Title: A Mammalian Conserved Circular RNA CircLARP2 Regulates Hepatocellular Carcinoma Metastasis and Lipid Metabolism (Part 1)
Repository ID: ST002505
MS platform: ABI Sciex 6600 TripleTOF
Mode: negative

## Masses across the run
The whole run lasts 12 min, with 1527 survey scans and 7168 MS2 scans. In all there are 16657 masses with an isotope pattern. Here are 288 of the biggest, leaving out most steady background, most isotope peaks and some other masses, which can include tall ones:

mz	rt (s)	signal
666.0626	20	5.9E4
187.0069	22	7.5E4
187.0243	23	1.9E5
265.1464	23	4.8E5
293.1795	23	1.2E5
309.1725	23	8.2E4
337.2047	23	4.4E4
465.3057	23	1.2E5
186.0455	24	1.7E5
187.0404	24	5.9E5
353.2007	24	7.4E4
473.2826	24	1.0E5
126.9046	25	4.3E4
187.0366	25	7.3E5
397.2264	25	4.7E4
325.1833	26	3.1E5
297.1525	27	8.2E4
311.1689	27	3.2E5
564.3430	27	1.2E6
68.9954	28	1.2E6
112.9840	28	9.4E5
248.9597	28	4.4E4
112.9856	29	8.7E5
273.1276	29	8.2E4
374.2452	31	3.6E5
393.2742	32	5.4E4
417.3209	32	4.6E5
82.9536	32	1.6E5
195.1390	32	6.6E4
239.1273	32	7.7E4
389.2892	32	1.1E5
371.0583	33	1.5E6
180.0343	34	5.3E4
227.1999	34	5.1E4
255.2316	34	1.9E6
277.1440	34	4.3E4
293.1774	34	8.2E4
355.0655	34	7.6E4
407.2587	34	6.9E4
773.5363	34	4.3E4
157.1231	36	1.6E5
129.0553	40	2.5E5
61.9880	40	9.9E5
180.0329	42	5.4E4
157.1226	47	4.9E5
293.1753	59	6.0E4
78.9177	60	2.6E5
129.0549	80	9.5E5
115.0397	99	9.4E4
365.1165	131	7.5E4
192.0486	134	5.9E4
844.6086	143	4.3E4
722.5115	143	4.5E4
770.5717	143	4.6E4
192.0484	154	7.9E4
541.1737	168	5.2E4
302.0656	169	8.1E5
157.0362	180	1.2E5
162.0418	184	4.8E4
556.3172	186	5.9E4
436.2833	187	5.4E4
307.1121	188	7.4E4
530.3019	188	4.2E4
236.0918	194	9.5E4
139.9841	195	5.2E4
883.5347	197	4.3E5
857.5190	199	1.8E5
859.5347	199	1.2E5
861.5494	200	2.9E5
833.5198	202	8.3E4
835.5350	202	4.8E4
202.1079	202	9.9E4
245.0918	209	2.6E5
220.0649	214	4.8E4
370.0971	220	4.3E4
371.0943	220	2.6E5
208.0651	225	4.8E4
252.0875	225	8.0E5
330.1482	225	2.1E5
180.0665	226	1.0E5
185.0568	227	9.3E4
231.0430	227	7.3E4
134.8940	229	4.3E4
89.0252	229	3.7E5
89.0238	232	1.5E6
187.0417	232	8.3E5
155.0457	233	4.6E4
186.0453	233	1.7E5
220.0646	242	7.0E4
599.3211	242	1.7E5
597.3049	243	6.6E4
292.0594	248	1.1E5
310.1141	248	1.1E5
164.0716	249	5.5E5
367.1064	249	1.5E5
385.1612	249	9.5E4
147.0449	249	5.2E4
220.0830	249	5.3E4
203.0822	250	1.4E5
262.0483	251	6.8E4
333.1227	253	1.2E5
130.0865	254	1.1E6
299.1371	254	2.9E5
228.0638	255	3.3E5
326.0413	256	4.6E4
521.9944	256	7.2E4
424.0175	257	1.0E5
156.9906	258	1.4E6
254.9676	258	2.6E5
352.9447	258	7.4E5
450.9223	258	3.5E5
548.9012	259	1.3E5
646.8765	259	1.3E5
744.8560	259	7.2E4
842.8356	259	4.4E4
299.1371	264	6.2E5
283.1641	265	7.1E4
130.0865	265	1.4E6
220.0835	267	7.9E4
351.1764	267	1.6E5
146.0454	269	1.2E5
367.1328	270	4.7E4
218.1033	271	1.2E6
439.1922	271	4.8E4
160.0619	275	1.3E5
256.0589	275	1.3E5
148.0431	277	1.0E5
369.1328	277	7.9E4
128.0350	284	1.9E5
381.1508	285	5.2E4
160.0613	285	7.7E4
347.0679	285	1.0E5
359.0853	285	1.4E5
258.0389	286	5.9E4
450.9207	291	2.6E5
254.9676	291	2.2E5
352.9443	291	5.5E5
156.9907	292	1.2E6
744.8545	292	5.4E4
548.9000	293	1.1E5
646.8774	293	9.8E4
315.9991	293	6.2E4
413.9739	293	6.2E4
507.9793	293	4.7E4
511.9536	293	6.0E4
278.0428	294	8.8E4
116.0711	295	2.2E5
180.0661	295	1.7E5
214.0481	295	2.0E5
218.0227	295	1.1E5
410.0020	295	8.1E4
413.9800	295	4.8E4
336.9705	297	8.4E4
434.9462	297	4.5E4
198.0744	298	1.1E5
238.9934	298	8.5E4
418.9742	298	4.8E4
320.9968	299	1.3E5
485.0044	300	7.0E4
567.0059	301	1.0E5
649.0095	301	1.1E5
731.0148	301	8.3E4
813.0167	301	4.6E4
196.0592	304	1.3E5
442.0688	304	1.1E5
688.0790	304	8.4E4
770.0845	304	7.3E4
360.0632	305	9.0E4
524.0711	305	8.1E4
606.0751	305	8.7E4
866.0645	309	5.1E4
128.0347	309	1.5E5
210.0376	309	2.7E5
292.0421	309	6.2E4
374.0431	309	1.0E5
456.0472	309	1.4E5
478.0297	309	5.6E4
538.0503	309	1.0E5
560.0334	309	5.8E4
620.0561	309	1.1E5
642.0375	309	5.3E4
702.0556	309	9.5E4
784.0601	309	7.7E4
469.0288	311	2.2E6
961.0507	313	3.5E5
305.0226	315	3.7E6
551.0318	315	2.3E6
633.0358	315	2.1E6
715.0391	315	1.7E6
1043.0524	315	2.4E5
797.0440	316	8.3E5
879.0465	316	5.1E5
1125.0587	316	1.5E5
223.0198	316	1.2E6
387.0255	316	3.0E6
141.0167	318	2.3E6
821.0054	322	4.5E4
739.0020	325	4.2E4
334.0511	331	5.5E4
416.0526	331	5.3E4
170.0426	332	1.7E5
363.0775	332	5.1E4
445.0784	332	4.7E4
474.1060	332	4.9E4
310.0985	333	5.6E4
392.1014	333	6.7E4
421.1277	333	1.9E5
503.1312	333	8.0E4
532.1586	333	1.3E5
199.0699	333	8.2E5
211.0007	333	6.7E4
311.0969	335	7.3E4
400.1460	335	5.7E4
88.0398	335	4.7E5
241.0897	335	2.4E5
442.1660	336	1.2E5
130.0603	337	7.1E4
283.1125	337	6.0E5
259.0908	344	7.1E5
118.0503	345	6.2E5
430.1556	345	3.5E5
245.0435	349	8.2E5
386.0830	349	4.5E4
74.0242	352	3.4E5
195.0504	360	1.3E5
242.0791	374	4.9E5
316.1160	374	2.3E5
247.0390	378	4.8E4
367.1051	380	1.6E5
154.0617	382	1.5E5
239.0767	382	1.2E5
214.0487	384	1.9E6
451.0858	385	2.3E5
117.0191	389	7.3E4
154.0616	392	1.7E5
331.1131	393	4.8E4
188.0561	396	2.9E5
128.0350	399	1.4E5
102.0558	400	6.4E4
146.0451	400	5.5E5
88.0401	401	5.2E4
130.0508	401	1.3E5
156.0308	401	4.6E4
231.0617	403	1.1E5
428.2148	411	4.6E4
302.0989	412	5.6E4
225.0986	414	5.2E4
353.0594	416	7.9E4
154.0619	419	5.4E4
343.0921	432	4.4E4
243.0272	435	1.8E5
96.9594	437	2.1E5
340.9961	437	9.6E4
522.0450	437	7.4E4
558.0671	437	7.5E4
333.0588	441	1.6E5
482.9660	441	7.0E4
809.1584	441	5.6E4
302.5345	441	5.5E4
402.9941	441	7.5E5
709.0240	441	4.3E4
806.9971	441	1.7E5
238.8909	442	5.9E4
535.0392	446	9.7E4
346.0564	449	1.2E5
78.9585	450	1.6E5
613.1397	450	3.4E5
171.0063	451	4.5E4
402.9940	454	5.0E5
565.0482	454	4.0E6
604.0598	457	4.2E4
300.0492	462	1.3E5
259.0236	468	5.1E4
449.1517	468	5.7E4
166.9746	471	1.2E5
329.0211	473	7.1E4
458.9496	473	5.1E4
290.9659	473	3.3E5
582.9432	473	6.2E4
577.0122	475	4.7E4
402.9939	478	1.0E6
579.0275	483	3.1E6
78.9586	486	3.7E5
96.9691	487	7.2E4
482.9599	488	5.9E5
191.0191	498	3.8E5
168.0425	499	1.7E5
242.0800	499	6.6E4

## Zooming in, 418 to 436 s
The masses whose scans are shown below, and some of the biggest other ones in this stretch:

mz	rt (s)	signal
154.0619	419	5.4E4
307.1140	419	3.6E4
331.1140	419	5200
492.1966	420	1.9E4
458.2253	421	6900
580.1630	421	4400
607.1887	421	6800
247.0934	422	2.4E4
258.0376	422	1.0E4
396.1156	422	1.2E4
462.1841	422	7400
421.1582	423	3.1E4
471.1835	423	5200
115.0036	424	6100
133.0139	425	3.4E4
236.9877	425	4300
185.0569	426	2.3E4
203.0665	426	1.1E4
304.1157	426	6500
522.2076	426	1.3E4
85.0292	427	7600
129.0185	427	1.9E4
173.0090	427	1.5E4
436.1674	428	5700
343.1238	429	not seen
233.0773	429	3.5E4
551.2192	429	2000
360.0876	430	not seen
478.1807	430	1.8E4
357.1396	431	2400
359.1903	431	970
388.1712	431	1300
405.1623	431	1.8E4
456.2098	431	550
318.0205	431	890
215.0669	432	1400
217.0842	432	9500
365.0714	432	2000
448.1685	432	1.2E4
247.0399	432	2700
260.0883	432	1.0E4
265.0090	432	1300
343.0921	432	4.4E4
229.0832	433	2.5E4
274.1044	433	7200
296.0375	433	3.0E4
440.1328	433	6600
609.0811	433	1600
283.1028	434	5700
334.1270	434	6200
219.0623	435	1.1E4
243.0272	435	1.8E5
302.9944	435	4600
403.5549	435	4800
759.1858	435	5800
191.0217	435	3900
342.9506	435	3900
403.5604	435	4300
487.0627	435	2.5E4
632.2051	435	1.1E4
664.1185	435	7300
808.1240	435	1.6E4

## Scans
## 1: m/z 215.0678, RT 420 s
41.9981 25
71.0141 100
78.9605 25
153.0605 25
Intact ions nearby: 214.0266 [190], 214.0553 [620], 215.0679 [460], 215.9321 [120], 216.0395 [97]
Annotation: Tentative composition C8H11N2O5-.
Assigned peaks: m/z 41.9981 CNO- | m/z 71.0141 C3H3O2-

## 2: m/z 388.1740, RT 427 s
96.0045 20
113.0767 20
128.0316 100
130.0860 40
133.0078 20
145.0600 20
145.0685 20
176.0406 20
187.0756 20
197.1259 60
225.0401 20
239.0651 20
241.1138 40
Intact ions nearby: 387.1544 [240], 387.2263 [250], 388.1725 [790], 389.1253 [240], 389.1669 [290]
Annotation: Tentative composition C16H26N3O8-.

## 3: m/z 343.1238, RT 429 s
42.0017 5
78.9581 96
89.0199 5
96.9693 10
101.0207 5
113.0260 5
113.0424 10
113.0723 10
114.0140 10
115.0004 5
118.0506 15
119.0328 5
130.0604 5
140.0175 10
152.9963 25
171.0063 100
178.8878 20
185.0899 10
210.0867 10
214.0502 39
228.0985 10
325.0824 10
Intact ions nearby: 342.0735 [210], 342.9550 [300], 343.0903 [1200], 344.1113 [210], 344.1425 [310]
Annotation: Small ions: 118.0506 C4H8NO3-, 113.0723 C5H9N2O-.

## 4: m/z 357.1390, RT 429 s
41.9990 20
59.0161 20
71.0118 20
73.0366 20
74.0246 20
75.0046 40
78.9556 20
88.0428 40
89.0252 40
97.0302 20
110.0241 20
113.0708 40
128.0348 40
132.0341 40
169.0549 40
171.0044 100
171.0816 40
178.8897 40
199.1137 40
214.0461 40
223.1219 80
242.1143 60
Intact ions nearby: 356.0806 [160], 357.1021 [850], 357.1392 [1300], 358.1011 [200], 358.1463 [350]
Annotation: Small ions: 97.0302 C5H5O2-, 74.0246 C2H4NO2-.

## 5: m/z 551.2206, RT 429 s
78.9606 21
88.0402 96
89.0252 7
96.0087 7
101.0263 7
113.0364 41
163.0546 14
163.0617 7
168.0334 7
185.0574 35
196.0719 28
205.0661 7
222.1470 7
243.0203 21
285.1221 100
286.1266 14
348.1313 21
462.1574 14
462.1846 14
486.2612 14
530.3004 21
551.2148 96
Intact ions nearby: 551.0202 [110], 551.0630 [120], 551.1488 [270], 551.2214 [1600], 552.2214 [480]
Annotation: Small ions: 88.0402 C3H6NO2-. Tentative formulas, best first: C21H35N4O13- 0.11.

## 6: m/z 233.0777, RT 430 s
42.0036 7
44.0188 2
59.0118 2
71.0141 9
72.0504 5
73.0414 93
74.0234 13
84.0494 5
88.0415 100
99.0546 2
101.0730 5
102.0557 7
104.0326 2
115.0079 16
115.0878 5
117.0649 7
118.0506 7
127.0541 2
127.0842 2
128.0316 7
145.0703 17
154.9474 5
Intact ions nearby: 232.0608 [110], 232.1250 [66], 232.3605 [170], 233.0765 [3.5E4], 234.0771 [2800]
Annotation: Ion C8H13N2O6-, likely [M-H]- of C8H14N2O6; structure open. Class: Carboxylic acids and derivatives.
Chance of each structure for C8H14N2O6 [M-H]-: Thr-Asp, CC(O)C(N)C(=O)NC(CC(=O)O)C(=O)O 0.53 | something else 0.47
Assigned peaks: m/z 71.0141 C3H3O2- | m/z 73.0414 C2H5N2O- | m/z 74.0234 C2H4NO2- | m/z 88.0415 C3H6NO2- | m/z 101.0730 C4H9N2O- | m/z 102.0557 C4H8NO2- | m/z 115.0878 C5H11N2O- | m/z 118.0506 C4H8NO3-

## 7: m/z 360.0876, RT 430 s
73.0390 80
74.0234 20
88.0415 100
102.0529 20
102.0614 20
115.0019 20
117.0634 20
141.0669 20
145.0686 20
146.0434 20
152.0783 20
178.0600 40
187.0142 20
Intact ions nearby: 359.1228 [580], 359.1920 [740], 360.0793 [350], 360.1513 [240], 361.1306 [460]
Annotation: Small ions: 88.0415 C3H6NO2-, 74.0234 C2H4NO2-.

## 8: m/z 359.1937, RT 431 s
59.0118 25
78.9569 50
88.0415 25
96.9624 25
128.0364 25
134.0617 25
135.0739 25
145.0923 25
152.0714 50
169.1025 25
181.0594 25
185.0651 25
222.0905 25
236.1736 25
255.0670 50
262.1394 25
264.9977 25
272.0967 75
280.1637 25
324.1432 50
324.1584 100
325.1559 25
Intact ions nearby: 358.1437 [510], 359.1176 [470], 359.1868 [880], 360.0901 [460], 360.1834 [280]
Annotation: Small ions: 88.0415 C3H6NO2-.

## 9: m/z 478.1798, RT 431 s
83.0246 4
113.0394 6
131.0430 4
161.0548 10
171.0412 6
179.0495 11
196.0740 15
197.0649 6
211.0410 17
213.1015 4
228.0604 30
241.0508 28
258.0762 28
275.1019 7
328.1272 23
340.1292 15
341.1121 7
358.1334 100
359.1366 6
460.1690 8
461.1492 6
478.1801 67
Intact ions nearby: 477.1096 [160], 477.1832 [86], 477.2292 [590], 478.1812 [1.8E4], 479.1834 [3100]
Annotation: Ion C17H28N5O11-, likely [M-H]- of C17H29N5O11; structure open. A better scan would help confirm this.
Assigned peaks: m/z 83.0246 C3H3N2O- | m/z 113.0394 C9H5- | m/z 171.0412 C6H7N2O4- | m/z 179.0495 C13H7O- | m/z 211.0410 C13H7O3- | m/z 275.1019 C14H15N2O4- | m/z 460.1690 C17H26N5O10- (H2O lost) | m/z 461.1492 C17H25N4O11- (NH3 lost) | m/z 478.1801 C17H28N5O11- precursor

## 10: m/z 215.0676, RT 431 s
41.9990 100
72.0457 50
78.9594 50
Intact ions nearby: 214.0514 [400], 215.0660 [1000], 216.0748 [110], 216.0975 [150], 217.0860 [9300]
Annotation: Tentative composition C8H11N2O5-.
Assigned peaks: m/z 41.9990 CNO- | m/z 72.0457 C3H6NO-

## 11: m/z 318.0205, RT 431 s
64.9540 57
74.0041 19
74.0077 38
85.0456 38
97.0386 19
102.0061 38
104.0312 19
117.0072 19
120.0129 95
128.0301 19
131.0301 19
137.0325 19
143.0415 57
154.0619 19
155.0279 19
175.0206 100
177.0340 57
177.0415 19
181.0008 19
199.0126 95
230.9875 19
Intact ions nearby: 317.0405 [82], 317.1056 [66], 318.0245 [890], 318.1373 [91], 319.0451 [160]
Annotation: [M+Na-2H]- of C8H15N3O5S2; probably Cystinylglycine, NC(CSSCC(N)C(=O)NCC(=O)O)C(=O)O or a near isomer. Class: Carboxylic acids and derivatives. This ion alone may not settle the call.
Assigned peaks: m/z 74.0077 C2H4NS- | m/z 97.0386 C2H6N2NaO- | m/z 102.0061 C3HN3Na- | m/z 117.0072 C4H2N2NaO- | m/z 120.0129 C3H6NO2S- | m/z 137.0325 C4H6N2NaO2- | m/z 154.0619 C6H8N3O2- | m/z 155.0279 C6H7N2OS- | m/z 177.0340 C5H9N2O3S- | m/z 177.0415 C7H13OS2- | m/z 181.0008 C5H9O3S2- | m/z 230.9875 C5H8N2NaO3S2- (C3H5NO2 lost)

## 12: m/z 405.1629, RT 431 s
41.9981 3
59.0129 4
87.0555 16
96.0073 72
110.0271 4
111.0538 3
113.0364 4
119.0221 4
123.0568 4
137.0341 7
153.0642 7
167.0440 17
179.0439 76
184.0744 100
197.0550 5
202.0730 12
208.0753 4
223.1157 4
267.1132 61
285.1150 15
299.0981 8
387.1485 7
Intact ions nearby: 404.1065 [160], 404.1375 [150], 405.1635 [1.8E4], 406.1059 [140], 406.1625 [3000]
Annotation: Ion C15H25N4O9-, likely [M-H]- of C15H26N4O9; structure open.
Chance of each structure for C15H26N4O9 [M-H]-: CC(=O)NC1C(NC(=O)CC(NC(=O)C(C)N)C(=O)O)OC(CO)C(O)C1O (in silico) 0.19 | something else 0.81
Assigned peaks: m/z 59.0129 C2H3O2- | m/z 87.0555 C3H7N2O- | m/z 113.0364 C4H5N2O2- | m/z 123.0568 C6H7N2O- | m/z 137.0341 C6H5N2O2- | m/z 197.0550 C8H9N2O4- | m/z 202.0730 C8H12NO5- | m/z 299.0981 C11H15N4O6- | m/z 387.1485 C15H23N4O8- (H2O lost)

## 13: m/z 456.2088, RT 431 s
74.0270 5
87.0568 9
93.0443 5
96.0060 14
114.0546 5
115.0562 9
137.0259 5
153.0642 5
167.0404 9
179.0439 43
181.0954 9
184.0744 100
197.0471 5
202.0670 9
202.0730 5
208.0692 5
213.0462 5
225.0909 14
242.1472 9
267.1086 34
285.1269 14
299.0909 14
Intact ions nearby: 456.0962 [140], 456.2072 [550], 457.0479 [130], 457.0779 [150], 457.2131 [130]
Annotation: Small ions: 115.0562 C9H7-, 87.0568 C3H7N2O-.

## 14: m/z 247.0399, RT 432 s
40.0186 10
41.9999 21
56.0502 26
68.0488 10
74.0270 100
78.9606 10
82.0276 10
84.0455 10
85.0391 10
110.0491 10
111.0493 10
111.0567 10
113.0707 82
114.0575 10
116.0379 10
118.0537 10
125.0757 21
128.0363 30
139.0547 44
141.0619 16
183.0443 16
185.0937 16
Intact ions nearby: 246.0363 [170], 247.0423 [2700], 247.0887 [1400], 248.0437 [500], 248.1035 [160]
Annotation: Composition C8H11N2O5S-; not identified further. A better scan would help confirm this.

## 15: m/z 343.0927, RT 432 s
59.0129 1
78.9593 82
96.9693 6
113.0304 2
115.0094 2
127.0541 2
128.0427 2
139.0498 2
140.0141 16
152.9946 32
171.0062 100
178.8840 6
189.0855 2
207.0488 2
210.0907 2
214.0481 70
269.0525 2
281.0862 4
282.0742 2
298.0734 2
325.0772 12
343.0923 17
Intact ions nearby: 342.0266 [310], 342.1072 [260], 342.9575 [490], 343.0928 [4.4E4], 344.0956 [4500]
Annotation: Ion C10H20N2O9P-, likely [M-H]- of C10H21N2O9P; structure open. Class: Carboxylic acids and derivatives.
Chance of each structure for C10H21N2O9P [M-H]-: NC(CCC(=O)NCCOP(=O)(O)OCC(O)CO)C(=O)O (in silico) 0.20 | NC(=O)CCC(NCCOP(=O)(O)OCC(O)CO)C(=O)O (in silico) 0.03 | something else 0.77
Assigned peaks: m/z 78.9593 O3P- | m/z 96.9693 H2O4P- | m/z 171.0062 C3H8O6P- | m/z 214.0481 C5H13NO6P- | m/z 343.0923 C10H20N2O9P- precursor

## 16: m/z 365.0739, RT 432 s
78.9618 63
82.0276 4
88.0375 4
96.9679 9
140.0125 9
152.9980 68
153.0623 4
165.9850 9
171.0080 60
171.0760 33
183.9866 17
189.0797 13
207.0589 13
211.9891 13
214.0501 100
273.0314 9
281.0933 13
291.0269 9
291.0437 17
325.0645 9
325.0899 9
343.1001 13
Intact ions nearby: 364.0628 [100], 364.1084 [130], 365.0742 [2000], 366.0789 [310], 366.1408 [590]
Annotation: Comes out with scan 15, and together they fit one molecule, C10H21N2O9P, as [M-H]- there and [M+Na-2H]- here. So this ion is probably C10H19N2NaO9P-.
Assigned peaks: m/z 82.0276 C2H5NNaO- | m/z 183.9866 C4H3NNaO6- | m/z 207.0589 C4H12N2NaO6- | m/z 214.0501 C5H13NO6P- | m/z 325.0645 C9H19NaO9P- (CN2 lost)

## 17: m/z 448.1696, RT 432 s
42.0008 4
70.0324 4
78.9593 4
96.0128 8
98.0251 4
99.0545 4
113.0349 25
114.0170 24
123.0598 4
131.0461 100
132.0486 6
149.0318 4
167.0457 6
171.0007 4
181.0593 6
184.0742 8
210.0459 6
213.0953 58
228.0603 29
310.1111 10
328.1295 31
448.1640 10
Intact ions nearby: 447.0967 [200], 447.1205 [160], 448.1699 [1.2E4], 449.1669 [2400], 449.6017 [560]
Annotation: Ion C16H26N5O10-, likely [M-H]- of C16H27N5O10; structure open.
Assigned peaks: m/z 98.0251 C4H4NO2- | m/z 113.0349 C4H5N2O2- | m/z 131.0461 C4H7N2O3- | m/z 167.0457 C7H7N2O3- | m/z 448.1640 C16H26N5O10- precursor

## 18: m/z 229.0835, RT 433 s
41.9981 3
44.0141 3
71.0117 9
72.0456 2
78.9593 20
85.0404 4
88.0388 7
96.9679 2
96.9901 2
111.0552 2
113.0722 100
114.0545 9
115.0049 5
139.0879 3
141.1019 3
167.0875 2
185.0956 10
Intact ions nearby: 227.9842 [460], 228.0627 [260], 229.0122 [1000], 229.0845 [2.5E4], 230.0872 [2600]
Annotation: [M-H]- of C9H14N2O5; probably H-Pro-Asp-OH, O=C(O)CC(NC(=O)C1CCCN1)C(=O)O or a near isomer.
Assigned peaks: m/z 113.0722 C5H9N2O- | m/z 114.0545 C5H8NO2- | m/z 115.0049 C4H3O4-

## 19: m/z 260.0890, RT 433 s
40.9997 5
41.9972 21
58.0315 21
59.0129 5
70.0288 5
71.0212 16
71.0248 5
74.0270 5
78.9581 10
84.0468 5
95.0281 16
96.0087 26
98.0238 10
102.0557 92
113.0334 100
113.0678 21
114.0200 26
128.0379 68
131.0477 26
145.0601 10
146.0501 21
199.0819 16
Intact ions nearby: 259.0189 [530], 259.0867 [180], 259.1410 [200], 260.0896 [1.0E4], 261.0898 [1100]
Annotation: Composition C9H14N3O6-; not identified further. Class: Carboxylic acids and derivatives.
Assigned peaks: m/z 41.9972 CNO- | m/z 59.0129 C2H3O2- | m/z 70.0288 C3H4NO- | m/z 71.0248 C2H3N2O- | m/z 84.0468 C4H6NO- | m/z 96.0087 C4H2NO2- | m/z 98.0238 C4H4NO2- | m/z 102.0557 C4H8NO2- | m/z 114.0200 C4H4NO3-

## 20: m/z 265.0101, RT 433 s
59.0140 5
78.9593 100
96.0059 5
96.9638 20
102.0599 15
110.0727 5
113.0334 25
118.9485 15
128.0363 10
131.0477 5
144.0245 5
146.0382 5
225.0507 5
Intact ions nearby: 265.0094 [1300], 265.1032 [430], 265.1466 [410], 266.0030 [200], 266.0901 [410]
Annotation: Ion C6H11NaO8P-, likely [M+Na-2H]- of C6H13O8P; structure open. This ion alone may not settle the call.
Assigned peaks: m/z 59.0140 C2H3O2- | m/z 78.9593 O3P-

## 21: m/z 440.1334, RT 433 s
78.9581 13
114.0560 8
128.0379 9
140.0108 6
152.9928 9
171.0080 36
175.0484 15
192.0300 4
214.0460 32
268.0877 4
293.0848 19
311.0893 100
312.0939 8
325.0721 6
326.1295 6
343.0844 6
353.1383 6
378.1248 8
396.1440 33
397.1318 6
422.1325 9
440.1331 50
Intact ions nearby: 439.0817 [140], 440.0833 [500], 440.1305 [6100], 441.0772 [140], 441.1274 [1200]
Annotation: Tentatively folic acid, Nc1nc(=O)c2nc(CNc3ccc(C(=O)NC(CCC(=O)O)C(=O)O)cc3)cnc2[nH]1 (C19H19N7O6, [M-H]-). Class: Carboxylic acids and derivatives.
Chance of each structure for C19H19N7O6 [M-H]-: folic acid, Nc1nc(=O)c2nc(CNc3ccc(C(=O)NC(CCC(=O)O)C(=O)O)cc3)cnc2[nH]1 0.58 | Nc1nc2nc(CNc3ccc(C(=O)NC(CCC(=O)O)C(=O)O)cc3)cnc2c(=O)[nH]1 0.04 | Nc1nc2ncc(CNc3ccc(C(=O)OC(=O)C(N)CCC(=O)O)cc3)nc2c(=O)[nH]1 0.03 | something else 0.35
Assigned peaks: m/z 114.0560 C5H8NO2- | m/z 140.0108 C4H2N3O3- | m/z 214.0460 C7H8N3O5- | m/z 311.0893 C14H11N6O3- | m/z 353.1383 C17H17N6O3- (C2HNO3 lost) | m/z 396.1440 C18H18N7O4- (CO2 lost) | m/z 440.1331 C19H18N7O6- precursor

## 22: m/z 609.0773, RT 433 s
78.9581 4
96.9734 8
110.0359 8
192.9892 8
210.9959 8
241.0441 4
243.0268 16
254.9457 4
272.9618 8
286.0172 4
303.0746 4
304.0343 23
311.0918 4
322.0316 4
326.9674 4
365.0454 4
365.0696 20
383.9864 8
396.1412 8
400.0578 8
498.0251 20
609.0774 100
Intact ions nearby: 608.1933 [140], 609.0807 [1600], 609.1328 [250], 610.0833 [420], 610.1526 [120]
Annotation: Tentative composition C18H23N6O14P2-.
Assigned peaks: m/z 78.9581 O3P- | m/z 110.0359 C4H4N3O- | m/z 609.0774 C18H23N6O14P2- precursor

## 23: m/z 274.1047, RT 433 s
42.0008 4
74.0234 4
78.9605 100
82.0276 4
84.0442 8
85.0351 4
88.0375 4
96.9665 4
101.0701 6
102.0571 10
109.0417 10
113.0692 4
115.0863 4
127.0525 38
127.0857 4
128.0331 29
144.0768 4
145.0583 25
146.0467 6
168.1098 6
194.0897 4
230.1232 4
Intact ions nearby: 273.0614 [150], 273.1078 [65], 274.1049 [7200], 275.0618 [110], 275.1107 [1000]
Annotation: Tentative composition C10H16N3O6-. Some main peaks are unassigned, so the spectrum may be mixed.

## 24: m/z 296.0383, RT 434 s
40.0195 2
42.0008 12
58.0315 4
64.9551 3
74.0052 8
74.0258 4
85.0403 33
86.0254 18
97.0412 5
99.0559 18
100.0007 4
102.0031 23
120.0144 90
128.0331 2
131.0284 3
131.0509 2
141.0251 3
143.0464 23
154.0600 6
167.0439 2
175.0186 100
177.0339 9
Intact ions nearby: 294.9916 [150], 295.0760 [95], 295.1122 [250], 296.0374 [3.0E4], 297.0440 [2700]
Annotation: Composition C8H14N3O5S2-; not identified further. Class: Carboxylic acids and derivatives.
Assigned peaks: m/z 74.0258 C2H4NO2- | m/z 85.0403 C3H5N2O- | m/z 86.0254 C3H4NO2- | m/z 97.0412 C4H5N2O- | m/z 99.0559 C4H7N2O- | m/z 102.0031 C3H4NOS- | m/z 143.0464 C5H7N2O3- | m/z 175.0186 C5H7N2O3S- | m/z 177.0339 C5H9N2O3S-

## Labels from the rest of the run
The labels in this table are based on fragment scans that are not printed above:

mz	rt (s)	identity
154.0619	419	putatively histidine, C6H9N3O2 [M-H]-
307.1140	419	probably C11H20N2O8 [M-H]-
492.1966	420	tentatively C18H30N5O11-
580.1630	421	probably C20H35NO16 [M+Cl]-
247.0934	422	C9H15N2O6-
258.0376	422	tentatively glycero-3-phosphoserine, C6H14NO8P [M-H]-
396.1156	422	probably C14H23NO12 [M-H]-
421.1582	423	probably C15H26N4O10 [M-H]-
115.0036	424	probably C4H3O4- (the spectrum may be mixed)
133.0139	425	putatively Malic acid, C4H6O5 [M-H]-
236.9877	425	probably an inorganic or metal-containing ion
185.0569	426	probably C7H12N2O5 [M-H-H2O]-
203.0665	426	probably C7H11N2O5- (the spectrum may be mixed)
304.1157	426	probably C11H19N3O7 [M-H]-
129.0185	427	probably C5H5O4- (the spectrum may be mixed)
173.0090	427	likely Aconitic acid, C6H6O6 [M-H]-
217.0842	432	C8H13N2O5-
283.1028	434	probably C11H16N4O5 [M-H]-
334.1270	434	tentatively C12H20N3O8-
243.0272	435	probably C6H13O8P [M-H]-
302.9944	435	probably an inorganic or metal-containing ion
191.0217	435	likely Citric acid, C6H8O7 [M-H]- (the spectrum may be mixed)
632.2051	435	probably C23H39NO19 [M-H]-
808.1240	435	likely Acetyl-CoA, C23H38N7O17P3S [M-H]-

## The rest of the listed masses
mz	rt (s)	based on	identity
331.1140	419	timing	probably [2M+Na-2H]- of the molecule that gives 154.0619 (putatively histidine)
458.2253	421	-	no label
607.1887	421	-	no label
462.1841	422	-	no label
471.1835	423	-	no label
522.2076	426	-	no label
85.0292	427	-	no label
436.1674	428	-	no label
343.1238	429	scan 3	no label
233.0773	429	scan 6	probably C8H14N2O6 [M-H]-
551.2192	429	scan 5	no label
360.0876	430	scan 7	no label
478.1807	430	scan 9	probably C17H29N5O11 [M-H]-
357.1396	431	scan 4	no label
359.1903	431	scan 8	no label
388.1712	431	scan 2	tentatively C16H26N3O8-
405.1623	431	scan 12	probably C15H26N4O9 [M-H]-
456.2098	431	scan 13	no label
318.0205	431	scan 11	likely Cystinylglycine or an isomer, C8H15N3O5S2 [M+Na-2H]-
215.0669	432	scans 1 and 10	tentatively C8H11N2O5-
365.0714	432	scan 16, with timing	probably [M+Na-2H]- of the molecule that gives 343.0921 (C10H21N2O9P)
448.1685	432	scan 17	probably C16H27N5O10 [M-H]-
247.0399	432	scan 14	probably C8H11N2O5S-
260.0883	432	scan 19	C9H14N3O6-
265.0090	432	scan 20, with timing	probably [M+Na-2H]- of the molecule that gives 243.0272 (C6H13O8P)
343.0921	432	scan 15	probably C10H21N2O9P [M-H]-
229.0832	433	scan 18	likely H-Pro-Asp-OH or an isomer, C9H14N2O5 [M-H]-
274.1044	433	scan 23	tentatively C10H16N3O6- (the spectrum may be mixed)
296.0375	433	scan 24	C8H14N3O5S2-
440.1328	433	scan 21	tentatively folic acid, C19H19N7O6 [M-H]-
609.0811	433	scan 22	tentatively C18H23N6O14P2-
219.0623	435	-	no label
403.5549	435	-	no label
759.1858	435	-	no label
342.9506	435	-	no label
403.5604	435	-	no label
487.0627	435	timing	probably [2M-H]- of the molecule that gives 243.0272 (C6H13O8P)
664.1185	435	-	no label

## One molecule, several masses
- At 419 s, 2 masses probably come from one molecule, putatively histidine (C6H9N3O2): 154.0619 [M-H]- and 331.1140 [2M+Na-2H]-.
- At 432 s, 2 masses probably come from one molecule, C10H21N2O9P: 343.0921 [M-H]- and 365.0714 [M+Na-2H]-.
- At 435 s, 3 masses probably come from one molecule, C6H13O8P: 243.0272 [M-H]-, 265.0090 [M+Na-2H]- and 487.0627 [2M-H]-.